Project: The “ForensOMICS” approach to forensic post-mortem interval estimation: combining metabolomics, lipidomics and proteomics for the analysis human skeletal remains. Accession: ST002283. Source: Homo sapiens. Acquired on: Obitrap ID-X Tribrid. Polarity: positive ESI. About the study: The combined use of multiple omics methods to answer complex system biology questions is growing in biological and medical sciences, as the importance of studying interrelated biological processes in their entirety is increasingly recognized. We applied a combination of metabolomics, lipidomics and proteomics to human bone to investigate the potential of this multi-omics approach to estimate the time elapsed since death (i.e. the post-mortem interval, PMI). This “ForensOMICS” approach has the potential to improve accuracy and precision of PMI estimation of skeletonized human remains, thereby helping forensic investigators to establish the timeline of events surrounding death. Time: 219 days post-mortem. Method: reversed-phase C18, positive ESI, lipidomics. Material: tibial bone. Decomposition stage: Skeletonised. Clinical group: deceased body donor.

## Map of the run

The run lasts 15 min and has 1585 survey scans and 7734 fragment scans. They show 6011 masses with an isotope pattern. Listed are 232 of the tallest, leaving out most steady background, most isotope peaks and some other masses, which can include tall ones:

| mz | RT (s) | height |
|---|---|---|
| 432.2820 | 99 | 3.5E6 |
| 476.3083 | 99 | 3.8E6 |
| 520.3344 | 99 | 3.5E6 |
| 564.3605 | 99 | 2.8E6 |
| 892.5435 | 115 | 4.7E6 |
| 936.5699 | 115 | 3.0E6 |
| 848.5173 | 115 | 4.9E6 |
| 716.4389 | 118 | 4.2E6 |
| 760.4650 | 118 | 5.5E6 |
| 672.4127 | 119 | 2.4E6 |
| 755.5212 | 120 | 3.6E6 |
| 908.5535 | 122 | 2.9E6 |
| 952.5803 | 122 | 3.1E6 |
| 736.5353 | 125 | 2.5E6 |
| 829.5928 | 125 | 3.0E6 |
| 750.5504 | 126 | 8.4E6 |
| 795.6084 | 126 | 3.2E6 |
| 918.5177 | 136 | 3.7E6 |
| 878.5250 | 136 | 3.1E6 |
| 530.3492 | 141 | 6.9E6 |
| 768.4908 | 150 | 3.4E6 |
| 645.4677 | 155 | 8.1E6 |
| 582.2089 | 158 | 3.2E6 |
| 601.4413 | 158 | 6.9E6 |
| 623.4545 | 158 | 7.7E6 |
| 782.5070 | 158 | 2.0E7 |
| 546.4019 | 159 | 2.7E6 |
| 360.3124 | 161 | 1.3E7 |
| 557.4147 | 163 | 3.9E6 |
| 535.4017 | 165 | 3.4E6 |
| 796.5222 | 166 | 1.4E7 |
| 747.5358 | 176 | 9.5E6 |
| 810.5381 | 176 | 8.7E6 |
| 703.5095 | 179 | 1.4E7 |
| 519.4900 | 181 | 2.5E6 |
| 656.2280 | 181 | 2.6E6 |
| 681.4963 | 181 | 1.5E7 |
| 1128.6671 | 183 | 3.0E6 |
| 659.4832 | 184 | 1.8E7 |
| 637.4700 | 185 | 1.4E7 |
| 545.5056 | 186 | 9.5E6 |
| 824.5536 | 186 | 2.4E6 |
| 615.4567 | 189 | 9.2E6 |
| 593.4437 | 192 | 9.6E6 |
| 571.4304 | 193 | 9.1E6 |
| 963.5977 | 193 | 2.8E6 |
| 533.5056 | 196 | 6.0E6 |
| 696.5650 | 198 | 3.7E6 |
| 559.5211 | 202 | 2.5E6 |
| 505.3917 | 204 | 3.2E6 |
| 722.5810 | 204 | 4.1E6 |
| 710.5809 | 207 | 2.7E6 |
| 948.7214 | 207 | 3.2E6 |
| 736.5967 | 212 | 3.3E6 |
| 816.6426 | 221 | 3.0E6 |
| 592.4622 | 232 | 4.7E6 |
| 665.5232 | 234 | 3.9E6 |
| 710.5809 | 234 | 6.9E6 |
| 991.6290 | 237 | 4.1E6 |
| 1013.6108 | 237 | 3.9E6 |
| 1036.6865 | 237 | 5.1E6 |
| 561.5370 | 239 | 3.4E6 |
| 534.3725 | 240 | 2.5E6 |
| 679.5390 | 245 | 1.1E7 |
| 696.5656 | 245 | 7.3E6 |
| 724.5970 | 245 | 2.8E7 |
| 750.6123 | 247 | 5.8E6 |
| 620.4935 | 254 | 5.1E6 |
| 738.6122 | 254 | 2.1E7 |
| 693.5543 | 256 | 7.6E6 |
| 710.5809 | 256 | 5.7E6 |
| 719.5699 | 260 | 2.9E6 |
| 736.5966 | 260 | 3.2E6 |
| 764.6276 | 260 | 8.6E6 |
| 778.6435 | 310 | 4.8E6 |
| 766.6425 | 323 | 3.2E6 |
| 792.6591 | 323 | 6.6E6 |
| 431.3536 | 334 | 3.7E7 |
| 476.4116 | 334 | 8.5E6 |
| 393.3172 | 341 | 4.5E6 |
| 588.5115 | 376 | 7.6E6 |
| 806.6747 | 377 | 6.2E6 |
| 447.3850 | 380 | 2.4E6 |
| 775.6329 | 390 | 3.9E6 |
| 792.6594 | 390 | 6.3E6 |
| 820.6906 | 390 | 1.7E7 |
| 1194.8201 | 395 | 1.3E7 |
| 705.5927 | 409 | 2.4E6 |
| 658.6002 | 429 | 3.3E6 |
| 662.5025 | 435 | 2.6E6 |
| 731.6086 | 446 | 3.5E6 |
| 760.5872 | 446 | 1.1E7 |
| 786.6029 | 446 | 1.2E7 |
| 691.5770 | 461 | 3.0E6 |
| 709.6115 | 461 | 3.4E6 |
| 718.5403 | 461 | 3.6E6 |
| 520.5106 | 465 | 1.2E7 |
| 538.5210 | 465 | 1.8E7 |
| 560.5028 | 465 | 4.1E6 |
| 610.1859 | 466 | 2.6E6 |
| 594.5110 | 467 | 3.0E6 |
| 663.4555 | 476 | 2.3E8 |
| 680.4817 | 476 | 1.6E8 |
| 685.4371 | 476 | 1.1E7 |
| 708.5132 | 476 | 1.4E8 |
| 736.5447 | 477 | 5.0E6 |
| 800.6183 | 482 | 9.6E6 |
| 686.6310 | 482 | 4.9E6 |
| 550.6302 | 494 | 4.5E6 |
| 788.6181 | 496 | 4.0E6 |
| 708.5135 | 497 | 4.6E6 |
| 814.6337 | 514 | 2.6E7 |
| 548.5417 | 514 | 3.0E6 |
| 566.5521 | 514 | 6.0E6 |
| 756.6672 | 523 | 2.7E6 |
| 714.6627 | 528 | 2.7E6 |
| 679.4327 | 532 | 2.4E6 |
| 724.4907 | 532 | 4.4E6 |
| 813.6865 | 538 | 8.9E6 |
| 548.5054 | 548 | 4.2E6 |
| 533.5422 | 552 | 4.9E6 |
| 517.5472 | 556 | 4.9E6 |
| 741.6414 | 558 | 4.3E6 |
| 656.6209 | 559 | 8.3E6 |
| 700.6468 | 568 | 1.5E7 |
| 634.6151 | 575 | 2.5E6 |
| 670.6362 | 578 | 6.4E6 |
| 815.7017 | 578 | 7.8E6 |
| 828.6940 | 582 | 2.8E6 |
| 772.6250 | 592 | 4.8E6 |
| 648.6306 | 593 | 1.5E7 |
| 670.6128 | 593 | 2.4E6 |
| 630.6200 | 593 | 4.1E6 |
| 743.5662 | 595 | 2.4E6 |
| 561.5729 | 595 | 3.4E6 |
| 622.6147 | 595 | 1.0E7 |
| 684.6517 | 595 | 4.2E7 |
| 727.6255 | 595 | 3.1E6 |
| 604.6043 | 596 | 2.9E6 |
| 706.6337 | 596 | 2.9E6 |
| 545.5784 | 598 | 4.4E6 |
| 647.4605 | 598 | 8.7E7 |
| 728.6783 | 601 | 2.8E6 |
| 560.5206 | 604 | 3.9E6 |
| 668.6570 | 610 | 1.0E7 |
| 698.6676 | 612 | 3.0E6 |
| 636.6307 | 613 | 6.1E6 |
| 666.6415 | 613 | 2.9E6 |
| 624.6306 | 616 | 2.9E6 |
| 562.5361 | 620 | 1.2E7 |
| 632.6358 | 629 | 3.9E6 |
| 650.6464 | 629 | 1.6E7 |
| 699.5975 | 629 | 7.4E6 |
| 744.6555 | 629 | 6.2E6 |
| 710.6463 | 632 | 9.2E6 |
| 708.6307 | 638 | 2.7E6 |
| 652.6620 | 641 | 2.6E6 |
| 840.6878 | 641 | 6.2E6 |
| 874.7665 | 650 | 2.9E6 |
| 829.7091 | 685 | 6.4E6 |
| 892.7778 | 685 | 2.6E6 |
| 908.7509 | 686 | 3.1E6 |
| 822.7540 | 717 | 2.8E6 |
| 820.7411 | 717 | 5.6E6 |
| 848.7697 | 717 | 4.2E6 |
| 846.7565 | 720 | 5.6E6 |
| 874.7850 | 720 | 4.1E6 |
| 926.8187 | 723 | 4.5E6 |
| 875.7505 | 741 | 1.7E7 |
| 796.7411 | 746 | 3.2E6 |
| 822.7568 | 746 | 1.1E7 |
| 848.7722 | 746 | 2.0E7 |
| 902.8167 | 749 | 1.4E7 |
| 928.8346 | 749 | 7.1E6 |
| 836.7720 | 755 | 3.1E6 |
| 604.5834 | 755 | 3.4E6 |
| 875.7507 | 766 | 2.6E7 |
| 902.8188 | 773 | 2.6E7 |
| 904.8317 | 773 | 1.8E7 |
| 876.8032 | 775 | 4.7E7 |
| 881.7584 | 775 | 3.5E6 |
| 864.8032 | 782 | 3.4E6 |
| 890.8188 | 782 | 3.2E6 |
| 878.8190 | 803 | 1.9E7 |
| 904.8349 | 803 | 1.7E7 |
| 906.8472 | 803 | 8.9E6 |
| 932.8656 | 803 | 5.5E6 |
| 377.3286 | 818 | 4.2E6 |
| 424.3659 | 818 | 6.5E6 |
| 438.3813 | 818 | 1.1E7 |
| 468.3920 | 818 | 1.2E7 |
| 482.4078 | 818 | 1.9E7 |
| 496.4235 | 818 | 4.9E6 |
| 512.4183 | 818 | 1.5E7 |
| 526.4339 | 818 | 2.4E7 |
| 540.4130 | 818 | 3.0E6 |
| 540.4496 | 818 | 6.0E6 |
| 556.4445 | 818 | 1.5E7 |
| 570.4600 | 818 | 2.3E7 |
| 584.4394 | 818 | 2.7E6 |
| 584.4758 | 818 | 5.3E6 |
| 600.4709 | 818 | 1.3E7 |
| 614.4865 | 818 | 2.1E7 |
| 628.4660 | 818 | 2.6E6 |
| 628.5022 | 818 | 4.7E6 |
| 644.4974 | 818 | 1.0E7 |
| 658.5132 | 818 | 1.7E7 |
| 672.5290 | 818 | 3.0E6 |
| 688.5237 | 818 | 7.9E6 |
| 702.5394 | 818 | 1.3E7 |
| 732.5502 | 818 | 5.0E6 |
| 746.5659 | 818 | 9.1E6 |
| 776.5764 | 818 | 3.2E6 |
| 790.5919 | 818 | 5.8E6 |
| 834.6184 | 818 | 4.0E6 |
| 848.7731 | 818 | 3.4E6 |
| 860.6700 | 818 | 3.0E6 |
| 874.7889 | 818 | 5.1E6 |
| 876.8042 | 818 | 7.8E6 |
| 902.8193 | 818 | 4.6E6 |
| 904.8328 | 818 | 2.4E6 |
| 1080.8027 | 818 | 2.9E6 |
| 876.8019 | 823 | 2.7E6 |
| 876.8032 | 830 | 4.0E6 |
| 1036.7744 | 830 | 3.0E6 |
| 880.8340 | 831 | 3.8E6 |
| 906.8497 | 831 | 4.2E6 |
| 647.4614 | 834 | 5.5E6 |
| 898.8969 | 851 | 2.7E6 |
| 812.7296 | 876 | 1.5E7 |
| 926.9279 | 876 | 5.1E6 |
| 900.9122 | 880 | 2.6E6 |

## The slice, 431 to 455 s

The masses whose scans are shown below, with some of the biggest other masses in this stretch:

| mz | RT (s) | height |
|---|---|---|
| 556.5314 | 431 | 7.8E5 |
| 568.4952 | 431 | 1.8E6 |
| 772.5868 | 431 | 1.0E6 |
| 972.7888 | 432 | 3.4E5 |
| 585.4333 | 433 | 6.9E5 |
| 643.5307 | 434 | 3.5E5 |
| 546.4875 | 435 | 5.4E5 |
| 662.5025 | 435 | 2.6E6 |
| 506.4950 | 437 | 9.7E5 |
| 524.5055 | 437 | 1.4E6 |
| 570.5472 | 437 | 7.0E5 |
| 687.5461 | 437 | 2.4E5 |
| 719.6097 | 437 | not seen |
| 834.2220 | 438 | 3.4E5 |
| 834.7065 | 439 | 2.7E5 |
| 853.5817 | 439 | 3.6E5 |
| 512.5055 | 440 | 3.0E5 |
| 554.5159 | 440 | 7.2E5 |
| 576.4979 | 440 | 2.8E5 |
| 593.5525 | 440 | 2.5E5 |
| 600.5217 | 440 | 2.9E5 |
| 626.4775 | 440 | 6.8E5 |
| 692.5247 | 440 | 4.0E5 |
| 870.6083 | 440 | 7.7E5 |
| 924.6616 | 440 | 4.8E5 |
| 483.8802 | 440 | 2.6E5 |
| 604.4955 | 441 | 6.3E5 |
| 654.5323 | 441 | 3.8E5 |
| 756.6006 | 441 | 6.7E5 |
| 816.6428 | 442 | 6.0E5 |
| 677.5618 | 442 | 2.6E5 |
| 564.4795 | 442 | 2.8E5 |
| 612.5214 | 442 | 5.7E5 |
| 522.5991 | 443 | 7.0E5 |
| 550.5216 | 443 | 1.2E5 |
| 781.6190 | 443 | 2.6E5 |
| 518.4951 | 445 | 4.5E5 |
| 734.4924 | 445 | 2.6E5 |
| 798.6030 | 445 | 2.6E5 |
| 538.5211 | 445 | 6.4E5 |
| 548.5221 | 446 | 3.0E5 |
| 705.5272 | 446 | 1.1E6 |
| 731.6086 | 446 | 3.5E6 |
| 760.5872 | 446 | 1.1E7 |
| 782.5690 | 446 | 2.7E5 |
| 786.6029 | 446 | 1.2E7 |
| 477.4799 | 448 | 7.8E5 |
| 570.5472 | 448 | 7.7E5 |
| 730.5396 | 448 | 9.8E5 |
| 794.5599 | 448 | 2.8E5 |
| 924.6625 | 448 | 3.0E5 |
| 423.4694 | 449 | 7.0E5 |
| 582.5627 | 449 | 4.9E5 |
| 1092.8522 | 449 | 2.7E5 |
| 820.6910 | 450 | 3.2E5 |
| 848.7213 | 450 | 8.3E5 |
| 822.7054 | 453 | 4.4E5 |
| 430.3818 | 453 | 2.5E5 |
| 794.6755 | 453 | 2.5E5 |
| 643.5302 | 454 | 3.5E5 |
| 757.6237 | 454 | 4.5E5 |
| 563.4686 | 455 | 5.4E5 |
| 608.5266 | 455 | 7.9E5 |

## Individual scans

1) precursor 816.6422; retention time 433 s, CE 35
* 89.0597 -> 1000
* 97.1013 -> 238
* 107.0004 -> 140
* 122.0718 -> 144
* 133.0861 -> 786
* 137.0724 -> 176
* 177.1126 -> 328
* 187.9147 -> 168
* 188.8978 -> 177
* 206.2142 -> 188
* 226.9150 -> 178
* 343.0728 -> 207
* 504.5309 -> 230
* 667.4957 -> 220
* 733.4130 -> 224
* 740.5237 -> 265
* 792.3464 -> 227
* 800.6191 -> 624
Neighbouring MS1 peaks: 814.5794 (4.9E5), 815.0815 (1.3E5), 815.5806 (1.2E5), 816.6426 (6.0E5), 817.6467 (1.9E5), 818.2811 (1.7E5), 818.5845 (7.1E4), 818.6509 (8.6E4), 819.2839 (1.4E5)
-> Likely formula C42H86O13 ([M+NH4]+, ion C42H90NO13+).

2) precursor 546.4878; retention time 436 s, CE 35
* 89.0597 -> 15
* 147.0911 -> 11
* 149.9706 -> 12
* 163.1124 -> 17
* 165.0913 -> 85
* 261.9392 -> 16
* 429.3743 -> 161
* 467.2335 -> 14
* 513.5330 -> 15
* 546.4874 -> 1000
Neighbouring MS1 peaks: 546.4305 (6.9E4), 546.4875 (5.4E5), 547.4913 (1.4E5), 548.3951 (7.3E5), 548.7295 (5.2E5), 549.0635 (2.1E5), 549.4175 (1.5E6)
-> The ion is C33H65NNaO3+. Another ion of the same compound would help confirm this.

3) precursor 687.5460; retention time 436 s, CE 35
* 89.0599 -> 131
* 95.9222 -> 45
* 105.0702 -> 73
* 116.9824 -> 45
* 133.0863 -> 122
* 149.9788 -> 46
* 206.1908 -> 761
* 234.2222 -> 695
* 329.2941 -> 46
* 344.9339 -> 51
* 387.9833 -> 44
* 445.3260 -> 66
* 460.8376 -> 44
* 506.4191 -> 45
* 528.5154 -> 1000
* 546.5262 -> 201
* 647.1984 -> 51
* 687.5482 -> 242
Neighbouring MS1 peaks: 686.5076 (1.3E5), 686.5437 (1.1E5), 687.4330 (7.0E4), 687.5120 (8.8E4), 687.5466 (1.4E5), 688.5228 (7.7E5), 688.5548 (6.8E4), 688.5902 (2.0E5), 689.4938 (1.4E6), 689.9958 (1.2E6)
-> Likely the lipid PE-Cer 36:2;O2 (C38H75N2O6P, [M+H]+). The spectrum may be mixed.
Peaks: m/z 105.0702 C8H9+; m/z 206.1908 C14H24N+; m/z 234.2222 C16H28N+; m/z 528.5154 C36H66NO+; m/z 546.5262 C36H68NO2+; m/z 687.5482 C38H76N2O6P+ (precursor)

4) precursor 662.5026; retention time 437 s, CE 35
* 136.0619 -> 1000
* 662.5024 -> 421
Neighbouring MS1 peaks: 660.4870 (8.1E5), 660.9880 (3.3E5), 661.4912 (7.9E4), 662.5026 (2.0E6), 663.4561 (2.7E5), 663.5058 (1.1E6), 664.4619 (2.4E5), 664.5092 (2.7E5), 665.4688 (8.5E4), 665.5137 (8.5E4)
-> Best ion formula, uncertain: C40H64N5O3+. A better scan would help confirm this.
Peaks: m/z 136.0619 C5H6N5+; m/z 662.5024 C40H64N5O3+ (precursor)

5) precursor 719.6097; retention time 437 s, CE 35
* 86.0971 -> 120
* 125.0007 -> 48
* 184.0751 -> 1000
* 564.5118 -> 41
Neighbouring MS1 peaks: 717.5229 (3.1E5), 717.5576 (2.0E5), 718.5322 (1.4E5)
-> Likely formula C40H83N2O6P ([M+H]+, ion C40H84N2O6P+). Class: Sphingolipids.
Peaks: m/z 86.0971 C5H12N+; m/z 125.0007 C2H6O4P+; m/z 184.0751 C12H10NO+; m/z 564.5118 C32H71NO4P+

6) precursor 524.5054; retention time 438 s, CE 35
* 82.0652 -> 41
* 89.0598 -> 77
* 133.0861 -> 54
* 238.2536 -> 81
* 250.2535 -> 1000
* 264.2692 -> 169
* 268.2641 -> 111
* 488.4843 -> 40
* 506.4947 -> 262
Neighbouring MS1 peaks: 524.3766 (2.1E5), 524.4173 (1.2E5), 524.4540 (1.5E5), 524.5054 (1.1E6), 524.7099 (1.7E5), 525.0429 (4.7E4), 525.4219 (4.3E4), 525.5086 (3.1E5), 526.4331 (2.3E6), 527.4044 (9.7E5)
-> Likely formula C33H65NO3 ([M+H]+, ion C33H66NO3+). Class: Sphingolipids.
Peaks: m/z 82.0652 C5H8N+; m/z 238.2536 C16H32N+; m/z 250.2535 C17H32N+; m/z 264.2692 C18H34N+; m/z 268.2641 C17H34NO+; m/z 488.4843 C33H62NO+ (loss of 2 H2O); m/z 506.4947 C33H64NO2+ (loss of H2O)

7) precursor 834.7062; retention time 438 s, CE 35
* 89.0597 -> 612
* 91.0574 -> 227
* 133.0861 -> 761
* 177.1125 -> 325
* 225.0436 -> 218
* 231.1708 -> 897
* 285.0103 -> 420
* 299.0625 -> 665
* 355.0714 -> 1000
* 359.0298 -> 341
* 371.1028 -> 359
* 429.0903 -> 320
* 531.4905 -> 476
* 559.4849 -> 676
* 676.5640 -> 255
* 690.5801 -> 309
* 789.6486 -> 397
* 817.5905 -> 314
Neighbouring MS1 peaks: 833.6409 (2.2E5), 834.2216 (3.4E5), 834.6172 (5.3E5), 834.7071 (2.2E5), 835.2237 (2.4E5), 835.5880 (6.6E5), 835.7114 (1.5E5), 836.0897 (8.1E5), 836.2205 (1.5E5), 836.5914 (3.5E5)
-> Losses from the precursor: C2H7N to 789.6486. Fragments with one fitting formula: 89.0597 C4H9O2+. Possible markers: 89.0597 (polyethylene glycol unit). The spectrum may be mixed.

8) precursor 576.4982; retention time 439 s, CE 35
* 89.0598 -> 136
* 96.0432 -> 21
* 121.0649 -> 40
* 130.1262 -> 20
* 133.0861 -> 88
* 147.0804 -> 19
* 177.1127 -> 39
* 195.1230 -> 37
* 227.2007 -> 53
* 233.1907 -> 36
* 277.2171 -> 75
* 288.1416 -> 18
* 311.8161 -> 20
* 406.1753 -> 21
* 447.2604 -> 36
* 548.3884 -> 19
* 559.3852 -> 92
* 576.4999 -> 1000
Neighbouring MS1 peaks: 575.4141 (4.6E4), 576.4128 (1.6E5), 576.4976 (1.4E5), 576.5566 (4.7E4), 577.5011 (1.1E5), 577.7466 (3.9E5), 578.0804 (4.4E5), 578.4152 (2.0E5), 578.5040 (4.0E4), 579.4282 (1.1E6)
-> Fragments with one fitting formula: 121.0649 C8H9O+, 89.0598 C4H9O2+. Possible markers: 89.0598 (polyethylene glycol unit). The spectrum may be mixed.

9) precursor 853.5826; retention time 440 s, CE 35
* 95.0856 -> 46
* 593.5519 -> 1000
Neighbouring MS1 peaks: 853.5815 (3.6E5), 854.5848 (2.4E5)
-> Best ion formula, uncertain: C44H86O13P+. Class: Glycerophospholipids.
Peaks: m/z 95.0856 C7H11+; m/z 593.5519 C38H73O4+

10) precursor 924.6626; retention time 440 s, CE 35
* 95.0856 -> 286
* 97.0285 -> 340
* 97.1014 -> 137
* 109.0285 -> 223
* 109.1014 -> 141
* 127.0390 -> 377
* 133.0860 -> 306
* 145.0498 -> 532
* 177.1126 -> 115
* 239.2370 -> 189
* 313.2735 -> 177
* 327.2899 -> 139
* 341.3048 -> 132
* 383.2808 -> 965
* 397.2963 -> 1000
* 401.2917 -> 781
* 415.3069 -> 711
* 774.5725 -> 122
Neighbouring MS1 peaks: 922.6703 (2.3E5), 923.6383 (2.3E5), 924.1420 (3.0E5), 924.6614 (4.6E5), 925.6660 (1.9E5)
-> Best ion formula, uncertain: C48H94NO15+.
Peaks: m/z 95.0856 C7H11+; m/z 97.0285 C5H5O2+; m/z 97.1014 C7H13+; m/z 109.0285 C6H5O2+; m/z 109.1014 C8H13+; m/z 127.0390 C6H7O3+; m/z 145.0498 C6H9O4+; m/z 177.1126 C8H17O4+; m/z 239.2370 C16H31O+; m/z 313.2735 C19H37O3+; m/z 327.2899 C20H39O3+; m/z 341.3048 C21H41O3+; m/z 383.2808 C22H39O5+; m/z 397.2963 C23H41O5+; m/z 401.2917 C25H39NO3+•; m/z 415.3069 C23H43O6+; m/z 774.5725 C42H80NO11+

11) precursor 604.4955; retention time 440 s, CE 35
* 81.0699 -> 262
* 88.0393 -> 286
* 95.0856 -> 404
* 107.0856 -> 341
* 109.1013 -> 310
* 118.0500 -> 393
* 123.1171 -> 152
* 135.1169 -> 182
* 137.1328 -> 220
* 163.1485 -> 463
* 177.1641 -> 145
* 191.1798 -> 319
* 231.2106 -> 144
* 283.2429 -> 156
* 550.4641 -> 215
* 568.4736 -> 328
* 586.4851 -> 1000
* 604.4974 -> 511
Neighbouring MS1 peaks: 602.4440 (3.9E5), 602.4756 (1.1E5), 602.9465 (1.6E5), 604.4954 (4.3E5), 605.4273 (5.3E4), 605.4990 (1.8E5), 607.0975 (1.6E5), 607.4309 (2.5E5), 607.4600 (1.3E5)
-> Likely formula C37H65NO5 ([M+H]+, ion C37H66NO5+).
Peaks: m/z 81.0699 C6H9+; m/z 88.0393 C3H6NO2+; m/z 95.0856 C7H11+; m/z 107.0856 C8H11+; m/z 109.1013 C8H13+; m/z 118.0500 C4H8NO3+; m/z 123.1171 C9H15+; m/z 135.1169 C10H15+; m/z 137.1328 C10H17+; m/z 163.1485 C12H19+; m/z 177.1641 C13H21+; m/z 191.1798 C14H23+; m/z 231.2106 C17H27+; m/z 283.2429 C21H31+; m/z 550.4641 C37H60NO2+ (loss of 3 H2O); m/z 568.4736 C37H62NO3+ (loss of 2 H2O); m/z 586.4851 C37H64NO4+ (loss of H2O); m/z 604.4974 C37H66NO5+ (precursor)

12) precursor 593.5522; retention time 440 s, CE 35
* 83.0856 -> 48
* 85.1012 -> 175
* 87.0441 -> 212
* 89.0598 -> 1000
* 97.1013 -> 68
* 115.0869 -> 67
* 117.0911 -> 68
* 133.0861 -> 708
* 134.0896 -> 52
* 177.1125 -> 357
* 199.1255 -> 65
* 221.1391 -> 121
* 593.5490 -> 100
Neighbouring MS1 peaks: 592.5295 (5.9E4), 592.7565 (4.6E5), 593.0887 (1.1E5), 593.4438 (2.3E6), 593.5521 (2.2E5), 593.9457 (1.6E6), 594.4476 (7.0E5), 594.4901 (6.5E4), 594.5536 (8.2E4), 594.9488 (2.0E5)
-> Comes out with scan 9, whose fragments include this mass, so it may be a piece broken off in the ion source. From this scan alone: Best ion formula, uncertain: C38H73O4+. The spectrum may be mixed.
Peaks: m/z 83.0856 C6H11+; m/z 85.1012 C6H13+; m/z 87.0441 C4H7O2+; m/z 97.1013 C7H13+; m/z 117.0911 C6H13O2+; m/z 593.5490 C38H73O4+ (precursor)

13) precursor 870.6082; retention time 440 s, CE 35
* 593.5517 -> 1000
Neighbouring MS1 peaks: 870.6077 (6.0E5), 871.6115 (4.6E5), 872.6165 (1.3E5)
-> Fragments are those of a phosphatidylinositol. Mass fits PI 35:0, C44H85O13P, as [M+NH4]+.
Peaks: m/z 593.5517 C38H73O4+

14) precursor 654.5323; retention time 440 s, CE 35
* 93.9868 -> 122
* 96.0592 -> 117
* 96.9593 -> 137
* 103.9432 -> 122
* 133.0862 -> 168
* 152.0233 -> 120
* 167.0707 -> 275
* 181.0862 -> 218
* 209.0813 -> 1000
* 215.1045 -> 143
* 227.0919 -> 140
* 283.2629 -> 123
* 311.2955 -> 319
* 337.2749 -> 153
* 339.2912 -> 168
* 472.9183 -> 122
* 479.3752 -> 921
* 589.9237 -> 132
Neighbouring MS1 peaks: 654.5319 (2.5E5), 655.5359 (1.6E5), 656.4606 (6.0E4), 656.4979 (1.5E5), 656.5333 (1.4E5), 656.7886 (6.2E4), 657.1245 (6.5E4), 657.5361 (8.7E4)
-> Fragments with one fitting formula: 167.0707 C9H11O3+.

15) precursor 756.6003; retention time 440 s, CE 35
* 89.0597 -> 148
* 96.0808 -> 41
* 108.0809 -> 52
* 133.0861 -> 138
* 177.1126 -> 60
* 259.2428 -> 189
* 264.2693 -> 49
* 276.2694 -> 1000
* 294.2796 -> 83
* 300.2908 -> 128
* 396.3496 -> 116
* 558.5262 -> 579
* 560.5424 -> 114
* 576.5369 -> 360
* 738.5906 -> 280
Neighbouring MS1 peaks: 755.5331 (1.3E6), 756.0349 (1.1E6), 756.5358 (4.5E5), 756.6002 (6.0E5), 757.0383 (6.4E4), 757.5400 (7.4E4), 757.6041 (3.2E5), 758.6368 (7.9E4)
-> Likely formula C43H81NO9 ([M+H]+, ion C43H82NO9+). Class: Sphingolipids. The spectrum may be mixed.
Peaks: m/z 96.0808 C6H10N+; m/z 108.0809 C7H10N+; m/z 259.2428 C19H31+; m/z 264.2693 C18H34N+; m/z 276.2694 C19H34N+; m/z 294.2796 C19H36NO+; m/z 300.2908 C18H38NO2+; m/z 558.5262 C37H68NO2+; m/z 560.5424 C37H70NO2+; m/z 576.5369 C37H70NO3+; m/z 738.5906 C43H80NO8+ (loss of H2O)

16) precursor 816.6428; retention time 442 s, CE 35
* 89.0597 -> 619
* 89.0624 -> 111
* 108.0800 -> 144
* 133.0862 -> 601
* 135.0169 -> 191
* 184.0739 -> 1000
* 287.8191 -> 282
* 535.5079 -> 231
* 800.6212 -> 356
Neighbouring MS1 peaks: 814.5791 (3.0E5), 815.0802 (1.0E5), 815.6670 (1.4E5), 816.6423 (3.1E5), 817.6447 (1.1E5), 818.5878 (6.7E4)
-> Fragments with one fitting formula: 89.0597 C4H9O2+. Possible markers: 89.0597 (polyethylene glycol unit).

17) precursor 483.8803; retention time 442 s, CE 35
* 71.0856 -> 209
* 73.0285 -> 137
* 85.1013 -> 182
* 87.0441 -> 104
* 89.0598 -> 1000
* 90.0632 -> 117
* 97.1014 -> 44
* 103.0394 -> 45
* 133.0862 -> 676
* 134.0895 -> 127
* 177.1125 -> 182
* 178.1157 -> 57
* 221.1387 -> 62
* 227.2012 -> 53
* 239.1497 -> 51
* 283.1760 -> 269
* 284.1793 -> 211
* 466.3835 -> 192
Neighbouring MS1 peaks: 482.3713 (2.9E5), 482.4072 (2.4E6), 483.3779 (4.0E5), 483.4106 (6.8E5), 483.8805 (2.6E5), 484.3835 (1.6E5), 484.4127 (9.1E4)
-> Fragments with one fitting formula: 89.0598 C4H9O2+, 87.0441 C4H7O2+, 85.1013 C6H13+, 73.0285 C3H5O2+, 71.0856 C5H11+. Possible markers: 89.0598 (polyethylene glycol unit). The spectrum may be mixed.

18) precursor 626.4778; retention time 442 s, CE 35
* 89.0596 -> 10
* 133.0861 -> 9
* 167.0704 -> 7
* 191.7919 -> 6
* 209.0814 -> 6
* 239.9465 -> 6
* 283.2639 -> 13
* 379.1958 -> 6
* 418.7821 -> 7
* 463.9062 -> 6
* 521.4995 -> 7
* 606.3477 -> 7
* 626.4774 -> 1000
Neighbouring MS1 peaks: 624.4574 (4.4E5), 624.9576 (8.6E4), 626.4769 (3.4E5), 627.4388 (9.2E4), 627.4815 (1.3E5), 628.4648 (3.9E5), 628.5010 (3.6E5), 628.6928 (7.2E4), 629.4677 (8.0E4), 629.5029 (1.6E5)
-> Elutes with scan 11, and together they fit one molecule, C37H65NO5, as [M+H]+ there and [M+Na]+ here. That would make the ion C37H65NNaO5+.

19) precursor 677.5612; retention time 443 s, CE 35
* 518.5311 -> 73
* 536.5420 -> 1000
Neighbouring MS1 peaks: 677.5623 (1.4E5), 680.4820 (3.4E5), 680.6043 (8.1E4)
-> A weak lead: PE-Cer 35:0;O2, C37H77N2O6P, [M+H]+.
Peaks: m/z 518.5311 C35H68NO+; m/z 536.5420 C35H70NO2+

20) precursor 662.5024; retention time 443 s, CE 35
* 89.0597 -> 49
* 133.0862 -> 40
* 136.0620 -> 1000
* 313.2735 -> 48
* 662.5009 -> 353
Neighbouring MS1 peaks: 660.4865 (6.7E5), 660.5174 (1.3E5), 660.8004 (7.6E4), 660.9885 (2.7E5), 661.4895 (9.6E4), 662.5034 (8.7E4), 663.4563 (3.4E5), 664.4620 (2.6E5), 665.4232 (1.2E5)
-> Best ion formula, uncertain: C40H64N5O3+.
Peaks: m/z 136.0620 C5H6N5+; m/z 313.2735 C19H37O3+; m/z 662.5009 C40H64N5O3+ (precursor)

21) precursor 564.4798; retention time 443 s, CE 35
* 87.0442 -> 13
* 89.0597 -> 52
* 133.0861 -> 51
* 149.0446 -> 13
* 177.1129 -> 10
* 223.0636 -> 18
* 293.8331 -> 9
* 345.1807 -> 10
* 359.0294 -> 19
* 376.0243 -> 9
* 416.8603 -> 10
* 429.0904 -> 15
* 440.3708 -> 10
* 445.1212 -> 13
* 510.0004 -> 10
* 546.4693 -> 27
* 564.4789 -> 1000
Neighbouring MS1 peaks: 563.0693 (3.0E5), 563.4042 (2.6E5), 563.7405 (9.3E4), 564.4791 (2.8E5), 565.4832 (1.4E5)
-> Losses from the precursor: H2O to 546.4693. Fragments with one fitting formula: 149.0446 C5H9O5+, 89.0597 C4H9O2+, 87.0442 C4H7O2+. Possible markers: 89.0597 (polyethylene glycol unit).

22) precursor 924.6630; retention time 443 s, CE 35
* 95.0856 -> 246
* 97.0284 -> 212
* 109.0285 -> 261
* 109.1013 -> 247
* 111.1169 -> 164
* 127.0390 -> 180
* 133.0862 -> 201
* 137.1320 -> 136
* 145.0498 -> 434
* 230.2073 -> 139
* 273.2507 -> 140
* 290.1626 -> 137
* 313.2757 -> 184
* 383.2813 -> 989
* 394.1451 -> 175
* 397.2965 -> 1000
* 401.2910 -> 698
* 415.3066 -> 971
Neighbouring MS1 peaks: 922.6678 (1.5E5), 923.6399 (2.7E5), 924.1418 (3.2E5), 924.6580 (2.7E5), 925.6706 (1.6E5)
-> Best ion formula, uncertain: C48H94NO15+. The spectrum may be mixed.
Peaks: m/z 95.0856 C7H11+; m/z 97.0284 C5H5O2+; m/z 109.0285 C6H5O2+; m/z 109.1013 C8H13+; m/z 111.1169 C8H15+; m/z 127.0390 C6H7O3+; m/z 137.1320 C10H17+; m/z 145.0498 C6H9O4+; m/z 313.2757 C22H35N+•; m/z 383.2813 C25H37NO2+•; m/z 397.2965 C23H41O5+; m/z 401.2910 C22H41O6+; m/z 415.3066 C23H43O6+

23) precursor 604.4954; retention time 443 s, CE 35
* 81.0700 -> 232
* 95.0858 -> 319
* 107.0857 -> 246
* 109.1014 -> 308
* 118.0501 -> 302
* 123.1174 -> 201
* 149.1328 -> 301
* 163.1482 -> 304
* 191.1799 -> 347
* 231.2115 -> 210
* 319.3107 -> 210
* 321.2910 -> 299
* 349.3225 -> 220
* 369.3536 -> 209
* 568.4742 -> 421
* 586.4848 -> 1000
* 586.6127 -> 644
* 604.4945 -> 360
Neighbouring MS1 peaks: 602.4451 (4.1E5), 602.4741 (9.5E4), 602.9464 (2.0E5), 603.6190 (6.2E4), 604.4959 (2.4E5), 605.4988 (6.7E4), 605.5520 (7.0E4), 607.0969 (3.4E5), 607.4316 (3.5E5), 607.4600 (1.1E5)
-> Best ion formula, uncertain: C37H66NO5+.
Peaks: m/z 81.0700 C6H9+; m/z 95.0858 C7H11+; m/z 107.0857 C8H11+; m/z 109.1014 C8H13+; m/z 118.0501 C4H8NO3+; m/z 123.1174 C9H15+; m/z 149.1328 C11H17+; m/z 163.1482 C12H19+; m/z 191.1799 C14H23+; m/z 231.2115 C17H27+; m/z 568.4742 C37H62NO3+ (loss of 2 H2O); m/z 586.4848 C37H64NO4+ (loss of H2O); m/z 604.4945 C37H66NO5+ (precursor)

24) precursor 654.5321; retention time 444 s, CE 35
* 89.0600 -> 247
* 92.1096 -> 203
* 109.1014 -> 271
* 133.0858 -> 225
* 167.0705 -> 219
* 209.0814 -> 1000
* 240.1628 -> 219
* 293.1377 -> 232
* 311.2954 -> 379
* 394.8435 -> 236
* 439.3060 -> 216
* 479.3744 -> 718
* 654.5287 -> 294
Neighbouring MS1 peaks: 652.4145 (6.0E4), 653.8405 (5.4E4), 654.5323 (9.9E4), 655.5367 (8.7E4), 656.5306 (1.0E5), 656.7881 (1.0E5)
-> Best ion formula, uncertain: C38H72NO7+.
Peaks: m/z 109.1014 C8H13+; m/z 167.0705 C9H11O3+; m/z 209.0814 C11H13O4+; m/z 293.1377 C16H21O5+; m/z 311.2954 C20H39O2+; m/z 439.3060 C25H43O6+; m/z 479.3744 C29H51O5+; m/z 654.5287 C38H72NO7+ (precursor)

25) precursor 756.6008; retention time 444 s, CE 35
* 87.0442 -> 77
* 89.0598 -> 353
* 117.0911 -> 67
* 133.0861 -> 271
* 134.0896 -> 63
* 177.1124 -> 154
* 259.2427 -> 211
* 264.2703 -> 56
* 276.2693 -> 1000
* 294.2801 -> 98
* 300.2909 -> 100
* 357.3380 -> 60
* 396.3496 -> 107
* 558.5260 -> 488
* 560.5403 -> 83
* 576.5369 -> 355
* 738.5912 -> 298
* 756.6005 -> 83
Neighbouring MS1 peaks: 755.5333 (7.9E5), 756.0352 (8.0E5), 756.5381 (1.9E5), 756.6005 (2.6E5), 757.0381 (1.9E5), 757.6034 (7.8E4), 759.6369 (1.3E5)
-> Likely formula C43H81NO9 ([M+H]+, ion C43H82NO9+). The spectrum may be mixed.
Peaks: m/z 87.0442 C4H7O2+; m/z 117.0911 C6H13O2+; m/z 259.2427 C19H31+; m/z 276.2693 C19H34N+; m/z 294.2801 C19H36NO+; m/z 300.2909 C18H38NO2+; m/z 357.3380 C22H45O3+; m/z 558.5260 C37H68NO2+; m/z 560.5403 C37H70NO2+; m/z 576.5369 C37H70NO3+; m/z 738.5912 C43H80NO8+ (loss of H2O); m/z 756.6005 C43H82NO9+ (precursor)

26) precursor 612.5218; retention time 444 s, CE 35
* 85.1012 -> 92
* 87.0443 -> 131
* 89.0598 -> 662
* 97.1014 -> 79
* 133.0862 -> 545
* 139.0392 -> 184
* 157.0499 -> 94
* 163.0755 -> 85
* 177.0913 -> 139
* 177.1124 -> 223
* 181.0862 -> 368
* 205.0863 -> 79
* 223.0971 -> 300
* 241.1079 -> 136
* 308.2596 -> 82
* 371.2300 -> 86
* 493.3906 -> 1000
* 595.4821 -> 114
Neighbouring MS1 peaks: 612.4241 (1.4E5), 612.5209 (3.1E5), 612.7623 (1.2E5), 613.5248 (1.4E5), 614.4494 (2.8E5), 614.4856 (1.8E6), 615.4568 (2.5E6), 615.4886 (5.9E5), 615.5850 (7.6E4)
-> Fragments with one fitting formula: 157.0499 C7H9O4+, 139.0392 C7H7O3+, 97.1014 C7H13+, 89.0598 C4H9O2+, 87.0443 C4H7O2+, 85.1012 C6H13+. Possible markers: 89.0598 (polyethylene glycol unit).

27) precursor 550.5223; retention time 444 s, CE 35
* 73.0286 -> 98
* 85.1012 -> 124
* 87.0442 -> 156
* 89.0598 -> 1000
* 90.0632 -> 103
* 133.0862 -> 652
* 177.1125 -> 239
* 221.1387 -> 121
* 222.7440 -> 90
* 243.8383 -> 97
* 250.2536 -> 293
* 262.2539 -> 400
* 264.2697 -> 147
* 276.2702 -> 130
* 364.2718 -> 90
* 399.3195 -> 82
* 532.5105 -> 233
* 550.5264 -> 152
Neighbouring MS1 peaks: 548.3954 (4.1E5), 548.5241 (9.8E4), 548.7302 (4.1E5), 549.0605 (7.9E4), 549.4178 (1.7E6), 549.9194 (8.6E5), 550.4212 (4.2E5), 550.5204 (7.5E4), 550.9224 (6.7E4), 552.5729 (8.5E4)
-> A weak lead: Cer 35:2;O2, C35H67NO3, [M+H]+. The spectrum may be mixed.
Peaks: m/z 73.0286 C3H5O2+; m/z 85.1012 C6H13+; m/z 87.0442 C4H7O2+; m/z 250.2536 C17H32N+; m/z 262.2539 C18H32N+; m/z 264.2697 C18H34N+; m/z 532.5105 C35H66NO2+ (loss of H2O); m/z 550.5264 C35H68NO3+ (precursor)

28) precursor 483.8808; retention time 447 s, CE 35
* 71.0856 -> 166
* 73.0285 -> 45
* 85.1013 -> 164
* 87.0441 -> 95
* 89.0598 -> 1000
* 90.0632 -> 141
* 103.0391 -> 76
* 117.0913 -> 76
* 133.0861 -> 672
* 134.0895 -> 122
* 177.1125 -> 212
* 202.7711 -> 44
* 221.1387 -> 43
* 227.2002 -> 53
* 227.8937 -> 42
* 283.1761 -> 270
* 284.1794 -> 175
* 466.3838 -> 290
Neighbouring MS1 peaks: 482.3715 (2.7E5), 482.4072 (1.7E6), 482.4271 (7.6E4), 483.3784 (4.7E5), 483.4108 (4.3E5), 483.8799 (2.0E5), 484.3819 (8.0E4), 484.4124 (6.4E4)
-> Fragments with one fitting formula: 117.0913 C6H13O2+, 103.0391 C4H7O3+, 89.0598 C4H9O2+, 87.0441 C4H7O2+, 85.1013 C6H13+, 71.0856 C5H11+. Possible markers: 89.0598 (polyethylene glycol unit). The spectrum may be mixed.

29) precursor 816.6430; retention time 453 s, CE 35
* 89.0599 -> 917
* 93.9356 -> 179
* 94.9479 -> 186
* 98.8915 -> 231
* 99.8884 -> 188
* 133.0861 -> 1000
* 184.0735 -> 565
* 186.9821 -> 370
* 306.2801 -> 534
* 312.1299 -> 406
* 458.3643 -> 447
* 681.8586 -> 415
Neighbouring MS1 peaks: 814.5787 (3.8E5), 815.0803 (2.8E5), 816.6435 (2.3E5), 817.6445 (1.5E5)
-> Fragments with one fitting formula: 89.0599 C4H9O2+. Possible markers: 89.0599 (polyethylene glycol unit).

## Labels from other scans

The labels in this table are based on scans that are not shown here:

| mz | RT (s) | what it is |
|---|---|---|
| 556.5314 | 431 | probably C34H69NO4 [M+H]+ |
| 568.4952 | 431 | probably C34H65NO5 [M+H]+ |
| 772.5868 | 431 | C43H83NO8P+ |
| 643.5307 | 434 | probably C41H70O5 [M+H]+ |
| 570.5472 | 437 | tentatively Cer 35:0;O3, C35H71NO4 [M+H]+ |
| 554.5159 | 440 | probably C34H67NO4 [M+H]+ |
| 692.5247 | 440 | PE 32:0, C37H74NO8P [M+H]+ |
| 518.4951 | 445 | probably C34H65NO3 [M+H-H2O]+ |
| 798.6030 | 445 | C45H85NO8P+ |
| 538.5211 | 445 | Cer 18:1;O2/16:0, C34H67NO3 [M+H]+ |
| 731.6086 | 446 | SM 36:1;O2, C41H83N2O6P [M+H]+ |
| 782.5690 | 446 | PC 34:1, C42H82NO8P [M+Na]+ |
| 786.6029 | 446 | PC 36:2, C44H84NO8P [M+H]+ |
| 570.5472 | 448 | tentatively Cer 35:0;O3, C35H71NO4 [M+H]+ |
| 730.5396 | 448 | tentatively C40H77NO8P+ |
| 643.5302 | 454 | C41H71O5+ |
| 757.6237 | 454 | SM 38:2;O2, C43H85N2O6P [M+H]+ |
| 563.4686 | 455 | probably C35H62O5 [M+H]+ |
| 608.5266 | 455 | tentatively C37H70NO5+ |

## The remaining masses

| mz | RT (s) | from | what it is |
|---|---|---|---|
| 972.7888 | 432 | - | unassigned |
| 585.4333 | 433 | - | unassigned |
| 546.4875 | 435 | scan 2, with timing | probably [M+Na]+ of the molecule that gives 524.5055 (C33H65NO3) |
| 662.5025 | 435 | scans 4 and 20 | tentatively C40H64N5O3+ |
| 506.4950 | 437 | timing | probably [M+H-H2O]+ of the molecule that gives 524.5055 (C33H65NO3) |
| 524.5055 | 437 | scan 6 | probably C33H65NO3 [M+H]+ |
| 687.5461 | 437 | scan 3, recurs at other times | likely PE-Cer 36:2;O2, C38H75N2O6P [M+H]+ (the spectrum may be mixed) (perhaps background, or a peak's tail) |
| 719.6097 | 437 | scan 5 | probably C40H83N2O6P [M+H]+ (not in the survey scan, so doubtful) |
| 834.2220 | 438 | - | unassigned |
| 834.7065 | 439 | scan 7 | unassigned |
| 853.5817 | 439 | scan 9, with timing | probably [M+H]+ of the molecule that gives 870.6083 (PI 35:0) |
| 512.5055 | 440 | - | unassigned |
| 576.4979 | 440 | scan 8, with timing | probably [M+Na]+ of the molecule that gives 554.5159 (C34H67NO4) |
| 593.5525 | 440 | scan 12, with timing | C38H73O4+, probably an in-source fragment of the molecule that gives 870.6083 (PI 35:0) |
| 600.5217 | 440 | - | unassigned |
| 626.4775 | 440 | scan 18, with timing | probably [M+Na]+ of the molecule that gives 604.4955 (C37H65NO5) |
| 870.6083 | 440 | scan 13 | PI 35:0, C44H85O13P [M+NH4]+ |
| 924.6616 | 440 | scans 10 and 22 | tentatively C48H94NO15+ |
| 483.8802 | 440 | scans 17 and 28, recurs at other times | unassigned (perhaps background, or a peak's tail) |
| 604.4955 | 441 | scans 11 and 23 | probably C37H65NO5 [M+H]+ |
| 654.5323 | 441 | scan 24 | tentatively C38H72NO7+ |
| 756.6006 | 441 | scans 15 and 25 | probably C43H81NO9 [M+H]+ (the spectrum may be mixed) |
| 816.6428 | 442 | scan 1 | probably C42H86O13 [M+NH4]+ |
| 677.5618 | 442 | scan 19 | tentatively PE-Cer 35:0;O2, C37H77N2O6P [M+H]+ |
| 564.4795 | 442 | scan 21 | unassigned |
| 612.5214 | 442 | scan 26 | unassigned |
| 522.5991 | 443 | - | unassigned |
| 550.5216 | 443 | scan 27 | tentatively Cer 35:2;O2, C35H67NO3 [M+H]+ (the spectrum may be mixed) |
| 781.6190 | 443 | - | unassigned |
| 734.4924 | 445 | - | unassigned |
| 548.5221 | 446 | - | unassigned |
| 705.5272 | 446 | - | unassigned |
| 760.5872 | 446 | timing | probably [M+H]+ of the molecule that gives 782.5690 (PC 34:1) |
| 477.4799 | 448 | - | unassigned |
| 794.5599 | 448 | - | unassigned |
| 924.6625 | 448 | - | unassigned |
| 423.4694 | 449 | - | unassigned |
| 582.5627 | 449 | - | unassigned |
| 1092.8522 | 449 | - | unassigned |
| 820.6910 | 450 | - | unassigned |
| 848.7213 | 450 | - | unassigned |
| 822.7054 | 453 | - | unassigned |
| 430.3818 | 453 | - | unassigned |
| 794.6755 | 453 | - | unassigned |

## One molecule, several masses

- At 437 s, 3 masses probably come from one molecule, C33H65NO3: 524.5055 [M+H]+, 546.4875 [M+Na]+ and 506.4950 [M+H-H2O]+.
- At 440 s, 3 masses probably come from one molecule, PI 35:0 (C44H85O13P): 870.6083 [M+NH4]+, 853.5817 [M+H]+ and 593.5525 fragment.
- At 440 s, 2 masses probably come from one molecule, C34H67NO4: 554.5159 [M+H]+ and 576.4979 [M+Na]+.
- At 441 s, 2 masses probably come from one molecule, C37H65NO5: 604.4955 [M+H]+ and 626.4775 [M+Na]+.
- At 446 s, 2 masses probably come from one molecule, PC 34:1 (C42H82NO8P): 782.5690 [M+Na]+ and 760.5872 [M+H]+.